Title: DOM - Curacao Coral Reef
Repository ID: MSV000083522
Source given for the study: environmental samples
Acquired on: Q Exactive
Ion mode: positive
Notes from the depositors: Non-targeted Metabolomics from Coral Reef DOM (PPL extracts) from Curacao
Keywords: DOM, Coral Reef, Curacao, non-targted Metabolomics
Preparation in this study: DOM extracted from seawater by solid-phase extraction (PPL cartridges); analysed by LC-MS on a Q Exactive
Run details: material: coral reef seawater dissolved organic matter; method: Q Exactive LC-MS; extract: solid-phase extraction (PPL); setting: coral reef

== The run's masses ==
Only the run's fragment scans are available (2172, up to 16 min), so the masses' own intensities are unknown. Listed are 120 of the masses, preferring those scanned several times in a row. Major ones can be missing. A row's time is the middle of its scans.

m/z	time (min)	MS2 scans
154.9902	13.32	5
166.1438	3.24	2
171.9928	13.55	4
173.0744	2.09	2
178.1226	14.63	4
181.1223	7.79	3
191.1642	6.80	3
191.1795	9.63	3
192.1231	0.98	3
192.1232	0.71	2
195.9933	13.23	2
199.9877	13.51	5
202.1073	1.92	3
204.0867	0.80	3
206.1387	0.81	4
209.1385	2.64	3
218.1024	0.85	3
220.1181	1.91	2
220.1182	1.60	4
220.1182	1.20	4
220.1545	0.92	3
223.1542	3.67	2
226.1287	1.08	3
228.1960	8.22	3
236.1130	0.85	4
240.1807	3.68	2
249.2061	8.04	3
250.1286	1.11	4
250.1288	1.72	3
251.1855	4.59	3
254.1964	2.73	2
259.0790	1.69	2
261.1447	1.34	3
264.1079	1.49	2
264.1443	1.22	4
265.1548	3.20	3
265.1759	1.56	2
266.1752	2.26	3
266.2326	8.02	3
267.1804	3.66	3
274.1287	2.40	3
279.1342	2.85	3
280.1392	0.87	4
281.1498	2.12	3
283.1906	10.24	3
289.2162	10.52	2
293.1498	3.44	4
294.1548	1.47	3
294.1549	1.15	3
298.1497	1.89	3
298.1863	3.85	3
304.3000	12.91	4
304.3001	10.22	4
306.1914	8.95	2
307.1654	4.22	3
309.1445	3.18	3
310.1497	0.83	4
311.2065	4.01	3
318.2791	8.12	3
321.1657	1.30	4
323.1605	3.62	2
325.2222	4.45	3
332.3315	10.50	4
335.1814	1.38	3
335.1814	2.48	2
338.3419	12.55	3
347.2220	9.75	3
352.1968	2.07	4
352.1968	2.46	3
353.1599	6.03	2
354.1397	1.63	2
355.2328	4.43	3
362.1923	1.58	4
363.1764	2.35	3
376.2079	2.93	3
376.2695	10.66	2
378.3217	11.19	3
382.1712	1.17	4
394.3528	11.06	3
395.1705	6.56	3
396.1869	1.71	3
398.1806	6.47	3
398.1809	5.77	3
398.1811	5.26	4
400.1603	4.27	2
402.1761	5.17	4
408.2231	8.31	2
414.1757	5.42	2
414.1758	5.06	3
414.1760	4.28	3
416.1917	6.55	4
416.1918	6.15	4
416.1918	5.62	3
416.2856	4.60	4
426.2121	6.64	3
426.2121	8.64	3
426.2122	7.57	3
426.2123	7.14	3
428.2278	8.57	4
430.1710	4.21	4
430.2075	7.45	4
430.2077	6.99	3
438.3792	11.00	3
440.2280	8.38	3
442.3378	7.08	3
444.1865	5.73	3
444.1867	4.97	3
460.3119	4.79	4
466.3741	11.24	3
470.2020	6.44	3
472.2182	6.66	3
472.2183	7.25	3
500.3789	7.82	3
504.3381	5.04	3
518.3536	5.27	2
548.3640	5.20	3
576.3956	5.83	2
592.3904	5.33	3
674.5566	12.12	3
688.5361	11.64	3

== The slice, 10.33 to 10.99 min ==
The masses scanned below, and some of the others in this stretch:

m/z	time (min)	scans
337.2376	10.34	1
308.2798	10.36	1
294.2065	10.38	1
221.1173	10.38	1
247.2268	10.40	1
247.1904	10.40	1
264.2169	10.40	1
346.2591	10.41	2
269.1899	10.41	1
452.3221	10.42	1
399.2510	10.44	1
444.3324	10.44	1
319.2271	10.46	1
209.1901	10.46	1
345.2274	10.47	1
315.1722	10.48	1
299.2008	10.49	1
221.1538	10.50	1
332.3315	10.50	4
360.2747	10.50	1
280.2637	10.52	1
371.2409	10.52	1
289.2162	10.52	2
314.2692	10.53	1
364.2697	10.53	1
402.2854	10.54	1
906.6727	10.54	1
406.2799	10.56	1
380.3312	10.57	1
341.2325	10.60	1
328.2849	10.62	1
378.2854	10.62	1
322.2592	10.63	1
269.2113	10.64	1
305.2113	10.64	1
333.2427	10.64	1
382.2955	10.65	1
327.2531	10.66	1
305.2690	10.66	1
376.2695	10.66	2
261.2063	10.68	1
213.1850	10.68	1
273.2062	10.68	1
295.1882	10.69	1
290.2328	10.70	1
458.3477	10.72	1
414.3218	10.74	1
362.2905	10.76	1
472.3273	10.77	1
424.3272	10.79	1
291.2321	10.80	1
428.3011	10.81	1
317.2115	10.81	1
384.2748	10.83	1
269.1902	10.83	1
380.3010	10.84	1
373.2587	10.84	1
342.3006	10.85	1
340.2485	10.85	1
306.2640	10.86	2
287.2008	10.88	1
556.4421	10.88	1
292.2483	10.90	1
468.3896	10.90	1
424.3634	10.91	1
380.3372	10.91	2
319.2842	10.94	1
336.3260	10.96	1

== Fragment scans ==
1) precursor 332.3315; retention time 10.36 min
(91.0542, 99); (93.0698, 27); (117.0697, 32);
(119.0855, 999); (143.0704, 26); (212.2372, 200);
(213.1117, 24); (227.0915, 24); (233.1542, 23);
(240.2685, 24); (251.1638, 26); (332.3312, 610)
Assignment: Tentatively dodecyl-[(4-ethylphenyl)methyl]-dimethylazanium, CCCCCCCCCCCC[N+](C)(C)Cc1ccc(CC)cc1 or a related isomer (C23H42N, [M]+). Estimated probability 0.70.
Fragment ions:
- 91.0542: C7H7+
- 119.0855: C9H11+
- 212.2372: C14H30N+ loss of C9H12
- 332.3312: C23H42N+ precursor

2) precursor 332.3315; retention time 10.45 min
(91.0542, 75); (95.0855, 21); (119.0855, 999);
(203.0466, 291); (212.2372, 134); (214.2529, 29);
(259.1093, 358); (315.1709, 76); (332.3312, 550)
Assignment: Tentatively dodecyl-[(4-ethylphenyl)methyl]-dimethylazanium, CCCCCCCCCCCC[N+](C)(C)Cc1ccc(CC)cc1 or a related isomer (C23H42N, [M]+). Estimated probability 0.67. Class: Benzene and substituted derivatives.
Fragment ions:
- 91.0542: C7H7+
- 119.0855: C9H11+
- 212.2372: C14H30N+ loss of C9H12
- 332.3312: C23H42N+ precursor

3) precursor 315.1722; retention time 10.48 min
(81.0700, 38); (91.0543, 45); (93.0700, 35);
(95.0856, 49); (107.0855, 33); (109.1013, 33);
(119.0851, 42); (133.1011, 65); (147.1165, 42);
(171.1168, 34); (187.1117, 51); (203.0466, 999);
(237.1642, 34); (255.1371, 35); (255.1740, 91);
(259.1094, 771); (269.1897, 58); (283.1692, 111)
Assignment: Ion C16H28O4P+, likely [M+H]+ of C16H27O4P; structure open. Estimated probability 0.91.
Candidates for C16H27O4P [M+H]+, with the chance of each:
- COP(=O)(OC)Oc1ccc(C(C)(C)C)cc1C(C)(C)C (in silico) (0.19)
- other (0.81)
Fragment ions:
- 91.0543: C7H7+
- 95.0856: C7H11+
- 119.0851: C9H11+ loss of C7H17O4P
- 133.1011: C10H13+ loss of C6H15O4P
- 147.1165: C11H15+ loss of C5H13O4P
- 187.1117: C13H15O+
- 203.0466: C8H12O4P+ loss of C8H16
- 259.1094: C12H20O4P+ loss of C4H8

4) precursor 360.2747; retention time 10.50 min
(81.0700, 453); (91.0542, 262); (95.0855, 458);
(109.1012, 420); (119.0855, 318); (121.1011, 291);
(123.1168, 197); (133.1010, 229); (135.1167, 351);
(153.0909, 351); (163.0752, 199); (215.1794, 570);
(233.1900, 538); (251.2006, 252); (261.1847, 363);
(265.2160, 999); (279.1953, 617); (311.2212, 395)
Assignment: Ion formula C19H38NO5+; adduct and structure open. Estimated probability 1.00.
Fragment ions:
- 81.0700: C6H9+
- 91.0542: C7H7+
- 95.0855: C7H11+
- 109.1012: C8H13+
- 119.0855: C9H11+
- 121.1011: C9H13+
- 123.1168: C9H15+
- 133.1010: C10H13+
- 135.1167: C10H15+
- 153.0909: C9H13O2+
- 163.0752: C10H11O2+
- 215.1794: C16H23+
- 233.1900: C16H25O+
- 251.2006: C16H27O2+
- 261.1847: C17H25O2+
- 265.2160: C17H29O2+
- 279.1953: C17H27O3+
- 311.2212: C18H31O4+

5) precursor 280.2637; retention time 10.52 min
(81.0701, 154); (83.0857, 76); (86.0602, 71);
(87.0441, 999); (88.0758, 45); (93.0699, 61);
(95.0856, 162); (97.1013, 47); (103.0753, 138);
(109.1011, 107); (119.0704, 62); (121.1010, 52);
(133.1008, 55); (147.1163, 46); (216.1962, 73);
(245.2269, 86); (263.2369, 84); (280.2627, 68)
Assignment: Ion formula C18H34NO+; adduct and structure open. A better scan would help confirm this. Some main peaks are unassigned, so the spectrum may be mixed.

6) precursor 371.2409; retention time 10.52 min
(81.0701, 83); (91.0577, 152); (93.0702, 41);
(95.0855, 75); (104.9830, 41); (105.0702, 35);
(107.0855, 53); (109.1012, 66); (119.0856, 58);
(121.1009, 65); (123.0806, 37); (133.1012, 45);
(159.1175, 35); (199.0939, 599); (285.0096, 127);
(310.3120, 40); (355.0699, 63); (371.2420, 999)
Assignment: Ion formula C18H36NaO6+; adduct and structure open. A better scan would help confirm this. Estimated probability 0.92.
Fragment ions:
- 81.0701: C6H9+
- 93.0702: C7H9+
- 95.0855: C7H11+
- 105.0702: C8H9+
- 107.0855: C8H11+
- 109.1012: C8H13+
- 119.0856: C9H11+
- 121.1009: C9H13+
- 123.0806: C8H11O+
- 133.1012: C10H13+
- 159.1175: C12H15+
- 199.0939: C8H16NaO4+ loss of C10H20O2
- 371.2420: C18H36NaO6+ precursor

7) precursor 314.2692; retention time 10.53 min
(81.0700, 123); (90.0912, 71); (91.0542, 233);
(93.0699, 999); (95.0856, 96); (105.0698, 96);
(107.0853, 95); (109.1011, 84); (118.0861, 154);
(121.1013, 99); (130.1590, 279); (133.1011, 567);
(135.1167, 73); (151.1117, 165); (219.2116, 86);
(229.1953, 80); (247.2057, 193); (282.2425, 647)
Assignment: Ion C18H36NO3+, likely [M+H]+ of C18H35NO3; structure open. Estimated probability 0.83.
Fragment ions:
- 81.0700: C6H9+
- 90.0912: C4H12NO+
- 91.0542: C7H7+
- 93.0699: C7H9+
- 95.0856: C7H11+
- 105.0698: C8H9+
- 107.0853: C8H11+
- 109.1011: C8H13+
- 118.0861: C5H12NO2+ loss of C13H24O
- 121.1013: C9H13+
- 130.1590: C8H20N+ loss of C10H16O3
- 133.1011: C10H13+
- 135.1167: C10H15+
- 151.1117: C10H15O+
- 219.2116: C16H27+
- 229.1953: C17H25+
- 247.2057: C17H27O+
- 282.2425: C17H32NO2+ loss of CH4O

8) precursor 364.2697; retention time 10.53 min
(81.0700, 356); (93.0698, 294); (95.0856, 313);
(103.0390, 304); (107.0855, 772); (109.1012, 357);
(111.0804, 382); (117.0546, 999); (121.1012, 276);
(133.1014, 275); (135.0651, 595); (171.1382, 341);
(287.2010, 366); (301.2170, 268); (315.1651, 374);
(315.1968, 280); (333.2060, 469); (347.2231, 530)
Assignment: Best ion formula, uncertain: C18H38NO6+. Estimated probability 0.59.
Fragment ions:
- 81.0700: C6H9+
- 93.0698: C7H9+
- 95.0856: C7H11+
- 103.0390: C4H7O3+
- 107.0855: C8H11+
- 109.1012: C8H13+
- 111.0804: C7H11O+
- 117.0546: C5H9O3+
- 121.1012: C9H13+
- 133.1014: C10H13+
- 135.0651: C5H11O4+
- 171.1382: C10H19O2+ loss of C8H19NO4

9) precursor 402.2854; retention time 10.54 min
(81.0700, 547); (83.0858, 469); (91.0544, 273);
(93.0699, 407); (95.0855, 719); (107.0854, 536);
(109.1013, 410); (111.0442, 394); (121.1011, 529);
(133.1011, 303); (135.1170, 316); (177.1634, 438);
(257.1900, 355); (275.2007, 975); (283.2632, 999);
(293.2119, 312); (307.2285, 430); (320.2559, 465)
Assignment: Ion C21H40NO6+, likely [M+NH4]+ of C21H36O6; structure open. Estimated probability 0.98.
Fragment ions:
- 81.0700: C6H9+
- 83.0858: C6H11+
- 91.0544: C7H7+
- 93.0699: C7H9+
- 95.0855: C7H11+
- 107.0854: C8H11+
- 109.1013: C8H13+
- 111.0442: C6H7O2+
- 121.1011: C9H13+
- 133.1011: C10H13+
- 135.1170: C10H15+
- 177.1634: C13H21+
- 257.1900: C18H25O+
- 275.2007: C18H27O2+
- 283.2632: C18H35O2+ loss of C3H5NO4
- 293.2119: C18H29O3+

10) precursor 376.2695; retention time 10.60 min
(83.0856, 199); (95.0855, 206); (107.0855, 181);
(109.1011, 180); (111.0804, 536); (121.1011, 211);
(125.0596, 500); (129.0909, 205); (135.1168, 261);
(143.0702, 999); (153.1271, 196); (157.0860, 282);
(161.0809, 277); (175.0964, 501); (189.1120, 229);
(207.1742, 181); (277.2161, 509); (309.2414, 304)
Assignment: Ion C19H38NO6+, likely [M+NH4]+ of C19H34O6; structure open. Estimated probability 0.96.
Fragment ions:
- 83.0856: C6H11+
- 95.0855: C7H11+
- 107.0855: C8H11+
- 109.1011: C8H13+
- 111.0804: C7H11O+
- 121.1011: C9H13+
- 125.0596: C7H9O2+
- 129.0909: C7H13O2+
- 135.1168: C10H15+
- 143.0702: C7H11O3+
- 153.1271: C10H17O+
- 157.0860: C8H13O3+
- 161.0809: C7H13O4+
- 175.0964: C8H15O4+
- 189.1120: C9H17O4+ loss of C10H21NO2
- 277.2161: C18H29O2+

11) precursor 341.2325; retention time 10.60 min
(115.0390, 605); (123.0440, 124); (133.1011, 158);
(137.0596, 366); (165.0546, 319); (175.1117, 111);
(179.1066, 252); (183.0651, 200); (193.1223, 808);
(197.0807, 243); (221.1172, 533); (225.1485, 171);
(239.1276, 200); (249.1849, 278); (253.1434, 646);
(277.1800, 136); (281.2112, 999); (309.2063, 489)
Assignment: Ion C19H33O5+, likely [M+H]+ of C19H32O5; structure open. Estimated probability 0.90.
Fragment ions:
- 115.0390: C5H7O3+
- 123.0440: C7H7O2+
- 133.1011: C10H13+
- 137.0596: C8H9O2+
- 165.0546: C9H9O3+
- 175.1117: C12H15O+
- 179.1066: C11H15O2+ loss of C8H18O3
- 183.0651: C9H11O4+ loss of C10H22O
- 193.1223: C12H17O2+ loss of C7H16O3
- 197.0807: C10H13O4+ loss of C9H20O
- 225.1485: C13H21O3+ loss of C6H12O2
- 239.1276: C13H19O4+ loss of C6H14O
- 249.1849: C16H25O2+ loss of C3H8O3
- 253.1434: C14H21O4+ loss of C5H12O
- 277.1800: C17H25O3+
- 281.2112: C17H29O3+ loss of C2H4O2
- 309.2063: C18H29O4+ loss of CH4O

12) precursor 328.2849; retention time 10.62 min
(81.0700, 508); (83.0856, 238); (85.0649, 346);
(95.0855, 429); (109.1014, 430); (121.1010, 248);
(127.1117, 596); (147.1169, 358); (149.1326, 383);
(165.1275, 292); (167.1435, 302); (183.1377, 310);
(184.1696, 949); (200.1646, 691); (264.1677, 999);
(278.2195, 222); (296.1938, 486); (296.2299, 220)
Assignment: Ion formula C19H38NO3+; adduct and structure open. Estimated probability 1.00.
Fragment ions:
- 81.0700: C6H9+
- 83.0856: C6H11+
- 85.0649: C5H9O+
- 95.0855: C7H11+
- 109.1014: C8H13+
- 121.1010: C9H13+
- 127.1117: C8H15O+
- 147.1169: C11H15+
- 149.1326: C11H17+
- 165.1275: C11H17O+
- 167.1435: C11H19O+ loss of C8H19NO2
- 183.1377: C11H19O2+ loss of C8H19NO
- 184.1696: C11H22NO+ loss of C8H16O2
- 200.1646: C11H22NO2+ loss of C8H16O

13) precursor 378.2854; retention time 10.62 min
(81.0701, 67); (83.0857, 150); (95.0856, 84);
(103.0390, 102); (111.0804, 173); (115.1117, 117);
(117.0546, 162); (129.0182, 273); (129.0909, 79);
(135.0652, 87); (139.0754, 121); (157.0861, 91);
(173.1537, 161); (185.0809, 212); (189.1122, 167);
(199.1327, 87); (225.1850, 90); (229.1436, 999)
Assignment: Ion C19H40NO6+, likely [M+NH4]+ of C19H36O6; structure open. A better scan would help confirm this. Estimated probability 0.71.
Fragment ions:
- 81.0701: C6H9+
- 83.0857: C6H11+
- 95.0856: C7H11+
- 103.0390: C4H7O3+
- 111.0804: C7H11O+
- 115.1117: C7H15O+
- 117.0546: C5H9O3+
- 129.0182: C5H5O4+
- 129.0909: C7H13O2+
- 135.0652: C5H11O4+
- 139.0754: C8H11O2+
- 157.0861: C8H13O3+
- 173.1537: C10H21O2+
- 185.0809: C9H13O4+
- 189.1122: C9H17O4+ loss of C10H23NO2
- 199.1327: C11H19O3+

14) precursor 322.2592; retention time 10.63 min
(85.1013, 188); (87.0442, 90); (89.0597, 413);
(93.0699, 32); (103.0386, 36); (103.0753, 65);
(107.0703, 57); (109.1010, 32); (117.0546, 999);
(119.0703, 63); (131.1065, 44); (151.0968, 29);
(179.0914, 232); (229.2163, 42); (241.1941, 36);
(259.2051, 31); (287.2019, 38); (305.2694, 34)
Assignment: Ion C16H36NO5+, likely [M+NH4]+ of C16H32O5; structure open. Estimated probability 0.97.
Fragment ions:
- 85.1013: C6H13+
- 87.0442: C4H7O2+
- 89.0597: C4H9O2+
- 103.0753: C5H11O2+
- 107.0703: C4H11O3+
- 117.0546: C5H9O3+
- 119.0703: C5H11O3+
- 131.1065: C7H15O2+ loss of C9H21NO3
- 179.0914: C7H15O5+ loss of C9H21N
- 229.2163: C14H29O2+ loss of C2H7NO3

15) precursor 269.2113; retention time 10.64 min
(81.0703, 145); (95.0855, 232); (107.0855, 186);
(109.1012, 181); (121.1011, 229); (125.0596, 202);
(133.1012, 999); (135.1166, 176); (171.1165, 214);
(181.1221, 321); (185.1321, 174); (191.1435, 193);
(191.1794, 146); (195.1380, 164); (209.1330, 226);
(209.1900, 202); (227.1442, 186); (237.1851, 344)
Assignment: Tentatively COC(C)(C)CCCC(C)CC=CC(C)=CC(=O)O (C16H28O3, [M+H]+). Estimated probability 0.64.
Candidates for C16H28O3 [M+H]+, with the chance of each:
- COC(C)(C)CCCC(C)CC=CC(C)=CC(=O)O (0.64)
- other (0.36)
Fragment ions:
- 81.0703: C6H9+ loss of C10H20O3
- 95.0855: C7H11+ loss of C9H18O3
- 107.0855: C8H11+ loss of C8H18O3
- 109.1012: C8H13+ loss of C8H16O3
- 121.1011: C9H13+ loss of C7H16O3
- 125.0596: C7H9O2+ loss of C9H20O
- 133.1012: C10H13+
- 135.1166: C10H15+ loss of C6H14O3
- 171.1165: C13H15+
- 181.1221: C11H17O2+ loss of C5H12O
- 185.1321: C14H17+
- 191.1435: C13H19O+
- 191.1794: C14H23+ loss of C2H6O3
- 195.1380: C12H19O2+ loss of C4H10O
- 209.1900: C14H25O+ loss of C2H4O2
- 237.1851: C15H25O2+ loss of CH4O

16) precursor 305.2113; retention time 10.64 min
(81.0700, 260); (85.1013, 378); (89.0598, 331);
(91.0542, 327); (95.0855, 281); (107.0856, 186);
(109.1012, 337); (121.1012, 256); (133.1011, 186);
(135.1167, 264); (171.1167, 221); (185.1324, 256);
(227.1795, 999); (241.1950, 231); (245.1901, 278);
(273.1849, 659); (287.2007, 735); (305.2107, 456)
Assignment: Ion formula C19H29O3+; adduct and structure open. Estimated probability 1.00.
Fragment ions:
- 81.0700: C6H9+
- 85.1013: C6H13+
- 91.0542: C7H7+
- 95.0855: C7H11+
- 107.0856: C8H11+ loss of C11H18O3
- 109.1012: C8H13+ loss of C11H16O3
- 121.1012: C9H13+ loss of C10H16O3
- 133.1011: C10H13+ loss of C9H16O3
- 135.1167: C10H15+ loss of C9H14O3
- 171.1167: C13H15+ loss of C6H14O3
- 185.1324: C14H17+ loss of C5H12O3
- 227.1795: C17H23+ loss of C2H6O3
- 241.1950: C18H25+ loss of CH2O2 + H2O
- 245.1901: C17H25O+ loss of C2H4O2
- 273.1849: C18H25O2+ loss of CH4O
- 287.2007: C19H27O2+ loss of H2O
- 305.2107: C19H29O3+ precursor

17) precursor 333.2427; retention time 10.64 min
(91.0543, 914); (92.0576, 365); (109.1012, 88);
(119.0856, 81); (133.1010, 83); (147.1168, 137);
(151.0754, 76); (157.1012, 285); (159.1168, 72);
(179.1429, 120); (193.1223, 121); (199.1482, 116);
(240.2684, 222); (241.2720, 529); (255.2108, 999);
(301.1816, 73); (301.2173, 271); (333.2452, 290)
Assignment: Ion formula C21H33O3+; adduct and structure open. Estimated probability 0.99.
Candidates, with the chance of each:
- COC(=O)C1(C)CCCC2(C)C3CCC4CC3(C=C4CO)CCC12 as [M+H]+ (0.04)
- COC1CC2C(=CCC3C(C)(C(=O)O)CCCC23C)C=C1C(C)C as [M+H]+ (0.04)
- COC1(C(C)C)C=C2C(O)CC3C(C)(C(=O)O)CCCC3(C)C2CC1 as [M+H-H2O]+ (0.03)
- other (0.89)
Fragment ions:
- 91.0543: C7H7+
- 109.1012: C8H13+
- 119.0856: C9H11+
- 133.1010: C10H13+
- 147.1168: C11H15+ loss of C10H18O3
- 151.0754: C9H11O2+ loss of C12H22O
- 157.1012: C12H13+ loss of C9H20O3
- 159.1168: C12H15+ loss of C9H18O3
- 179.1429: C12H19O+ loss of C9H14O2
- 193.1223: C12H17O2+ loss of C9H16O
- 199.1482: C15H19+ loss of C6H14O3
- 255.2108: C19H27+ loss of C2H6O3
- 333.2452: C21H33O3+ precursor

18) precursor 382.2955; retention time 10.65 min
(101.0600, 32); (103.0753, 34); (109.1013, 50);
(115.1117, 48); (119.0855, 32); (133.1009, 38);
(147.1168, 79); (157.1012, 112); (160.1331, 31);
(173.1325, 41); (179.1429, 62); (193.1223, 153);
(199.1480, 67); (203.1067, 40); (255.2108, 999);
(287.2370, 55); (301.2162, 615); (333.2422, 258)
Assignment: Ion C22H40NO4+, likely [M+NH4]+ of C22H36O4; structure open. Estimated probability 0.99.
Fragment ions:
- 109.1013: C8H13+
- 115.1117: C7H15O+
- 147.1168: C11H15+
- 157.1012: C12H13+
- 173.1325: C13H17+
- 179.1429: C12H19O+
- 193.1223: C12H17O2+ loss of C10H23NO2
- 199.1480: C15H19+
- 255.2108: C19H27+
- 287.2370: C20H31O+
- 301.2162: C20H29O2+
- 333.2422: C21H33O3+

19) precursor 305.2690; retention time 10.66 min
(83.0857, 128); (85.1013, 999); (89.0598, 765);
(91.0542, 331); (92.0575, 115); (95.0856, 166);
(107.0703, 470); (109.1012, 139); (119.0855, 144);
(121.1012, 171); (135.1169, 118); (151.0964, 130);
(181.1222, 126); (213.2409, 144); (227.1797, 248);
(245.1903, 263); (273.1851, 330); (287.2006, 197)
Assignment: Ion C17H37O4+, likely [M+H]+ of C17H36O4; structure open. Estimated probability 0.94.
Fragment ions:
- 83.0857: C6H11+
- 85.1013: C6H13+
- 91.0542: C7H7+
- 95.0856: C7H11+
- 107.0703: C4H11O3+ loss of C13H26O
- 109.1012: C8H13+
- 119.0855: C9H11+
- 121.1012: C9H13+
- 135.1169: C10H15+
- 151.0964: C6H15O4+ loss of C11H22

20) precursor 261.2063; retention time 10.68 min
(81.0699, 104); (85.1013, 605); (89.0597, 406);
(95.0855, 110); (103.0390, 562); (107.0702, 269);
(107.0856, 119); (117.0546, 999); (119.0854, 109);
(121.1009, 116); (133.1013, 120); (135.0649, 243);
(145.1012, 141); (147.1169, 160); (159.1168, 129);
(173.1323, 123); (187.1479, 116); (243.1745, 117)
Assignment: Ion C14H29O4+, likely [M+H]+ of C14H28O4; structure open. Estimated probability 0.95.
Fragment ions:
- 81.0699: C6H9+
- 85.1013: C6H13+ loss of C8H16O4
- 95.0855: C7H11+
- 103.0390: C4H7O3+ loss of C10H22O
- 107.0702: C4H11O3+ loss of C10H18O
- 107.0856: C8H11+
- 117.0546: C5H9O3+ loss of C9H20O
- 119.0854: C9H11+
- 121.1009: C9H13+
- 133.1013: C10H13+
- 135.0649: C5H11O4+ loss of C9H18
- 145.1012: C11H13+
- 147.1169: C11H15+
- 159.1168: C12H15+
- 173.1323: C13H17+

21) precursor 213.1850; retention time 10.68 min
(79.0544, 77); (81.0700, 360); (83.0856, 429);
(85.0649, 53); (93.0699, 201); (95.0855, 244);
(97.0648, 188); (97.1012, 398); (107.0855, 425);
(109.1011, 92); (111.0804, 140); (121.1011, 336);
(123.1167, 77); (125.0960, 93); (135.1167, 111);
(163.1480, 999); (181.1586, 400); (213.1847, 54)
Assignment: Ion formula C13H25O2+; adduct and structure open. Estimated probability 1.00.
Candidates for C13H26O3 [M+H-H2O]+, with the chance of each:
- methyl 5-hydroxydodecanoate, CCCCCCCC(O)CCCC(=O)OC (0.07)
- methyl 10-hydroxydodecanoate, CCC(O)CCCCCCCCC(=O)OC (0.05)
- methyl 4-hydroxydodecanoate, CCCCCCCCC(O)CCC(=O)OC (0.03)
- other (0.85)
Fragment ions:
- 79.0544: C6H7+
- 81.0700: C6H9+ loss of C7H16O2
- 83.0856: C6H11+ loss of C7H14O2
- 85.0649: C5H9O+ loss of C8H16O
- 93.0699: C7H9+
- 95.0855: C7H11+ loss of C6H14O2
- 97.0648: C6H9O+ loss of C7H16O
- 97.1012: C7H13+ loss of C6H12O2
- 107.0855: C8H11+
- 109.1011: C8H13+ loss of C5H12O2
- 111.0804: C7H11O+ loss of C6H14O
- 123.1167: C9H15+ loss of C4H10O2
- 125.0960: C8H13O+ loss of C5H12O
- 135.1167: C10H15+
- 163.1480: C12H19+
- 181.1586: C12H21O+ loss of CH4O
- 213.1847: C13H25O2+ precursor

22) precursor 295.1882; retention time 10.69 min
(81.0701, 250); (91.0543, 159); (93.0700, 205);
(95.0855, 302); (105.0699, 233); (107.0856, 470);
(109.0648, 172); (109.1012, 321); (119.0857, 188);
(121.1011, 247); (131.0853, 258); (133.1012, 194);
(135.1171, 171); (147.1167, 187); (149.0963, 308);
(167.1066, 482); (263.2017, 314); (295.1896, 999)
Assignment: Ion C15H28NaO4+, likely [M+Na]+ of C15H28O4; structure open. Another ion of the same compound would help confirm this. Estimated probability 0.93.
Fragment ions:
- 81.0701: C6H9+
- 91.0543: C7H7+
- 93.0700: C7H9+
- 95.0855: C7H11+
- 105.0699: C8H9+
- 107.0856: C8H11+
- 109.0648: C7H9O+
- 109.1012: C8H13+ loss of C7H15NaO4
- 119.0857: C9H11+
- 121.1011: C9H13+
- 131.0853: C10H11+
- 133.1012: C10H13+
- 135.1171: C10H15+
- 147.1167: C11H15+
- 149.0963: C10H13O+
- 167.1066: C10H15O2+
- 295.1896: C15H28NaO4+ precursor

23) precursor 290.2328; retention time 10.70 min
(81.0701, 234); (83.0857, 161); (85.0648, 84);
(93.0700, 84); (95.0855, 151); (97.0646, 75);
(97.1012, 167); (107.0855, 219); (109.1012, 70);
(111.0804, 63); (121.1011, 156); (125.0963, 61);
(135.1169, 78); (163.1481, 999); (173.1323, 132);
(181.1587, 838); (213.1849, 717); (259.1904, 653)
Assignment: Comes out with scan 22, and together they fit one molecule, C15H28O4, as [M+Na]+ there and [M+NH4]+ here. So this ion is probably C15H32NO4+.
Fragment ions:
- 81.0701: C6H9+
- 83.0857: C6H11+
- 85.0648: C5H9O+
- 93.0700: C7H9+
- 95.0855: C7H11+
- 97.0646: C6H9O+
- 97.1012: C7H13+ loss of C8H19NO4
- 107.0855: C8H11+
- 109.1012: C8H13+
- 111.0804: C7H11O+
- 121.1011: C9H13+
- 125.0963: C8H13O+
- 135.1169: C10H15+
- 163.1481: C12H19+
- 173.1323: C13H17+
- 181.1587: C12H21O+
- 213.1849: C13H25O2+ loss of C2H7NO2
- 259.1904: C14H27O4+ loss of CH5N

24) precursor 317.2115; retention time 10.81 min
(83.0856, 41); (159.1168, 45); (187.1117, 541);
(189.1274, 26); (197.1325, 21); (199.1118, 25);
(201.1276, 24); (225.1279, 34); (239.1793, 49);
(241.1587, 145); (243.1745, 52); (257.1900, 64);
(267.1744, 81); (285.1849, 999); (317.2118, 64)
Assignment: Ion C20H29O3+, likely [M+H]+ of C20H28O3; structure open. Estimated probability 0.86.
Fragment ions:
- 83.0856: C6H11+
- 159.1168: C12H15+ loss of C8H14O3
- 187.1117: C13H15O+ loss of C7H14O2
- 239.1793: C18H23+ loss of C2H6O3
- 241.1587: C17H21O+ loss of C3H8O2
- 243.1745: C17H23O+ loss of C3H6O2
- 257.1900: C18H25O+ loss of C2H4O2
- 267.1744: C19H23O+
- 285.1849: C19H25O2+ loss of CH4O
- 317.2118: C20H29O3+ precursor

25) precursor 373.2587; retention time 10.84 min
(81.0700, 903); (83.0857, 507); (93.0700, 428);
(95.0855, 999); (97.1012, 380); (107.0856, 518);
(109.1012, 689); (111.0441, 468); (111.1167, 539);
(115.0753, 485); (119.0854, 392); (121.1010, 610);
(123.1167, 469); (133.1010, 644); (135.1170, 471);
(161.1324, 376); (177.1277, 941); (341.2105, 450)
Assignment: Best ion formula, uncertain: C20H37O6+. Estimated probability 0.57.
Fragment ions:
- 81.0700: C6H9+
- 83.0857: C6H11+
- 93.0700: C7H9+
- 95.0855: C7H11+
- 97.1012: C7H13+
- 107.0856: C8H11+
- 109.1012: C8H13+
- 111.0441: C6H7O2+
- 111.1167: C8H15+
- 115.0753: C6H11O2+
- 119.0854: C9H11+
- 121.1010: C9H13+
- 123.1167: C9H15+
- 133.1010: C10H13+
- 135.1170: C10H15+
- 161.1324: C12H17+
- 177.1277: C12H17O+

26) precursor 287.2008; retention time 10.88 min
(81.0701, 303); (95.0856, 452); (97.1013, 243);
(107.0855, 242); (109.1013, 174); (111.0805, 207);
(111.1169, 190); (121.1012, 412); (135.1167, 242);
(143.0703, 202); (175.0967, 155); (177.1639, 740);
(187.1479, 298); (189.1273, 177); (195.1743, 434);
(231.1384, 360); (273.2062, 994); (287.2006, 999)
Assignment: Ion formula C19H27O2+; adduct and structure open. Estimated probability 0.90.
Candidates for C19H26O2 [M+H]+, with the chance of each:
- CC1CCC2(C)C=CCCC2C1(C)C=C(O)c1ccoc1 (0.10)
- other (0.90)
Fragment ions:
- 81.0701: C6H9+
- 95.0856: C7H11+ loss of C12H16O2
- 97.1013: C7H13+ loss of C12H14O2
- 107.0855: C8H11+ loss of C11H16O2
- 109.1013: C8H13+ loss of C11H14O2
- 111.0805: C7H11O+ loss of C12H16O
- 111.1169: C8H15+ loss of C11H12O2
- 121.1012: C9H13+ loss of C10H14O2
- 135.1167: C10H15+ loss of C9H12O2
- 177.1639: C13H21+ loss of C6H6O2
- 187.1479: C14H19+ loss of C5H8O2
- 189.1273: C13H17O+ loss of C6H10O
- 195.1743: C13H23O+ loss of C6H4O
- 231.1384: C15H19O2+ loss of C4H8
- 287.2006: C19H27O2+ precursor

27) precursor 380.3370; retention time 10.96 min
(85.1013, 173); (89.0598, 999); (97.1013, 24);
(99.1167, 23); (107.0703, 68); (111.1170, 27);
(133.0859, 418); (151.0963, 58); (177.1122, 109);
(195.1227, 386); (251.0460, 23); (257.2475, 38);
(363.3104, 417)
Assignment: [M+NH4]+ of C20H42O5; probably 3,6,9,12-Tetraoxatetracosan-1-ol, CCCCCCCCCCCCOCCOCCOCCOCCO or a near isomer. Estimated probability 0.83.
Fragment ions:
- 85.1013: C6H13+
- 107.0703: C4H11O3+
- 151.0963: C6H15O4+
- 195.1227: C8H19O5+ loss of C12H27N
- 363.3104: C20H43O5+ loss of NH3

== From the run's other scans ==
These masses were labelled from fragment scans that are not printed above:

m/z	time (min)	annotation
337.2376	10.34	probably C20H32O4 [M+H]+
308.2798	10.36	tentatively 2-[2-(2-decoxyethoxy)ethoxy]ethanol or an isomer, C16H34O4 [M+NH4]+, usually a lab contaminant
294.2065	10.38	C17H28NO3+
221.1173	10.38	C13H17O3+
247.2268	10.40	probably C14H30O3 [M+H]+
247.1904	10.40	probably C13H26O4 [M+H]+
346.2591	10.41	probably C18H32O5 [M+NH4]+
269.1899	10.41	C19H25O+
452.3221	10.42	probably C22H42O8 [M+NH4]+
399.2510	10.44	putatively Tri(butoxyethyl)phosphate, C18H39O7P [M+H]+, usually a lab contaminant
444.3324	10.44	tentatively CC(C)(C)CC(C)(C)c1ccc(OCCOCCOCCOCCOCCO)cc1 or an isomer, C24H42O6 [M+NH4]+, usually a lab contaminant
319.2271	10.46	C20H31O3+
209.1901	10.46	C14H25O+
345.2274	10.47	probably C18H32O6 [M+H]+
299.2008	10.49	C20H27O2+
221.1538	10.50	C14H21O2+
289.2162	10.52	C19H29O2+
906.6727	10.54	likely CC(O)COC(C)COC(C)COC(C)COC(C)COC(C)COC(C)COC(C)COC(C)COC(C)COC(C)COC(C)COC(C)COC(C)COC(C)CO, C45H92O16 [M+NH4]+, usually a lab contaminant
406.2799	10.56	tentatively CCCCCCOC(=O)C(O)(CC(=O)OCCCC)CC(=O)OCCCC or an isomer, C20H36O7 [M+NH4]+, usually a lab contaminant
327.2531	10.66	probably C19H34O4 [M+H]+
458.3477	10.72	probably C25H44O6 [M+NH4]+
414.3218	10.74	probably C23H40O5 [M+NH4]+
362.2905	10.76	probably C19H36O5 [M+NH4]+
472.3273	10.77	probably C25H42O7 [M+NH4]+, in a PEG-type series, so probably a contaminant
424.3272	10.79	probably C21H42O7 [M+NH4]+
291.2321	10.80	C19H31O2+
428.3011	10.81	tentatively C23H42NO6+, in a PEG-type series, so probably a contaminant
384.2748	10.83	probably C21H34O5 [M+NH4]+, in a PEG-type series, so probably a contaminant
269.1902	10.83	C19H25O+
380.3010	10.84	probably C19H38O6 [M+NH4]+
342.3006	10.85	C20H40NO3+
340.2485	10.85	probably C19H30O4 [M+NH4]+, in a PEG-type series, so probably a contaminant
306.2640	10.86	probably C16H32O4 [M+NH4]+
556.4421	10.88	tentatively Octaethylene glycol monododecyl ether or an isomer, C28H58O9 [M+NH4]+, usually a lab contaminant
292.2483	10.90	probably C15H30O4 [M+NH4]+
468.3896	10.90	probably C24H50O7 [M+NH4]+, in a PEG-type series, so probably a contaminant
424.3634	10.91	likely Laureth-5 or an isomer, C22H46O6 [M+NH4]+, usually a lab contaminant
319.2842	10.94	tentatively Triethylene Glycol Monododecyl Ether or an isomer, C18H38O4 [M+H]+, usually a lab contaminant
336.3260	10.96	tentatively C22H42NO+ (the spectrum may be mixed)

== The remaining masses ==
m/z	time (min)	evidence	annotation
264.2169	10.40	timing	probably [M+NH4]+ of the molecule that gives 247.1904 (C13H26O4)
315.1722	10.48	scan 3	probably C16H27O4P [M+H]+
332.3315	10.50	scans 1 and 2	tentatively dodecyl-[(4-ethylphenyl)methyl]-dimethylazanium or an isomer, C23H42N [M]+, usually a lab contaminant
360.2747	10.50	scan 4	C19H38NO5+
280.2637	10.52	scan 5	probably C18H34NO+ (the spectrum may be mixed)
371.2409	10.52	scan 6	probably C18H36NaO6+
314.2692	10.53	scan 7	probably C18H35NO3 [M+H]+
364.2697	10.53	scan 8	tentatively C18H38NO6+
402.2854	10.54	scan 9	probably C21H36O6 [M+NH4]+
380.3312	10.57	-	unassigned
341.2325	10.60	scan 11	probably C19H32O5 [M+H]+
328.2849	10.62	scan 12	C19H38NO3+
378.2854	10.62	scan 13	probably C19H36O6 [M+NH4]+
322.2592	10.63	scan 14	probably C16H32O5 [M+NH4]+
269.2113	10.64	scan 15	tentatively COC(C)(C)CCCC(C)CC=CC(C)=CC(=O)O, C16H28O3 [M+H]+
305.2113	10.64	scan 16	C19H29O3+
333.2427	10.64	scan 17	C21H33O3+
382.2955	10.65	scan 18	probably C22H36O4 [M+NH4]+
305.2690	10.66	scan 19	probably C17H36O4 [M+H]+
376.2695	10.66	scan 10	probably C19H34O6 [M+NH4]+
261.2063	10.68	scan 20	probably C14H28O4 [M+H]+
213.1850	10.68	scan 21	C13H25O2+
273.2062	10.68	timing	probably [M+H]+ of the molecule that gives 295.1882 (C15H28O4)
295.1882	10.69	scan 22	probably C15H28O4 [M+Na]+
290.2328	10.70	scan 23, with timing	probably [M+NH4]+ of the molecule that gives 295.1882 (C15H28O4)
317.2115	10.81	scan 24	probably C20H28O3 [M+H]+
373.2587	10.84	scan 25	tentatively C20H37O6+
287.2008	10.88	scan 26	C19H27O2+
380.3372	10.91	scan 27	likely 3,6,9,12-Tetraoxatetracosan-1-ol or an isomer, C20H42O5 [M+NH4]+, usually a lab contaminant

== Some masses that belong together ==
- At 10.40 min, 2 masses probably come from one molecule, C13H26O4: 247.1904 [M+H]+ and 264.2169 [M+NH4]+.
- At 10.69 min, 3 masses probably come from one molecule, C15H28O4: 295.1882 [M+Na]+, 273.2062 [M+H]+ and 290.2328 [M+NH4]+.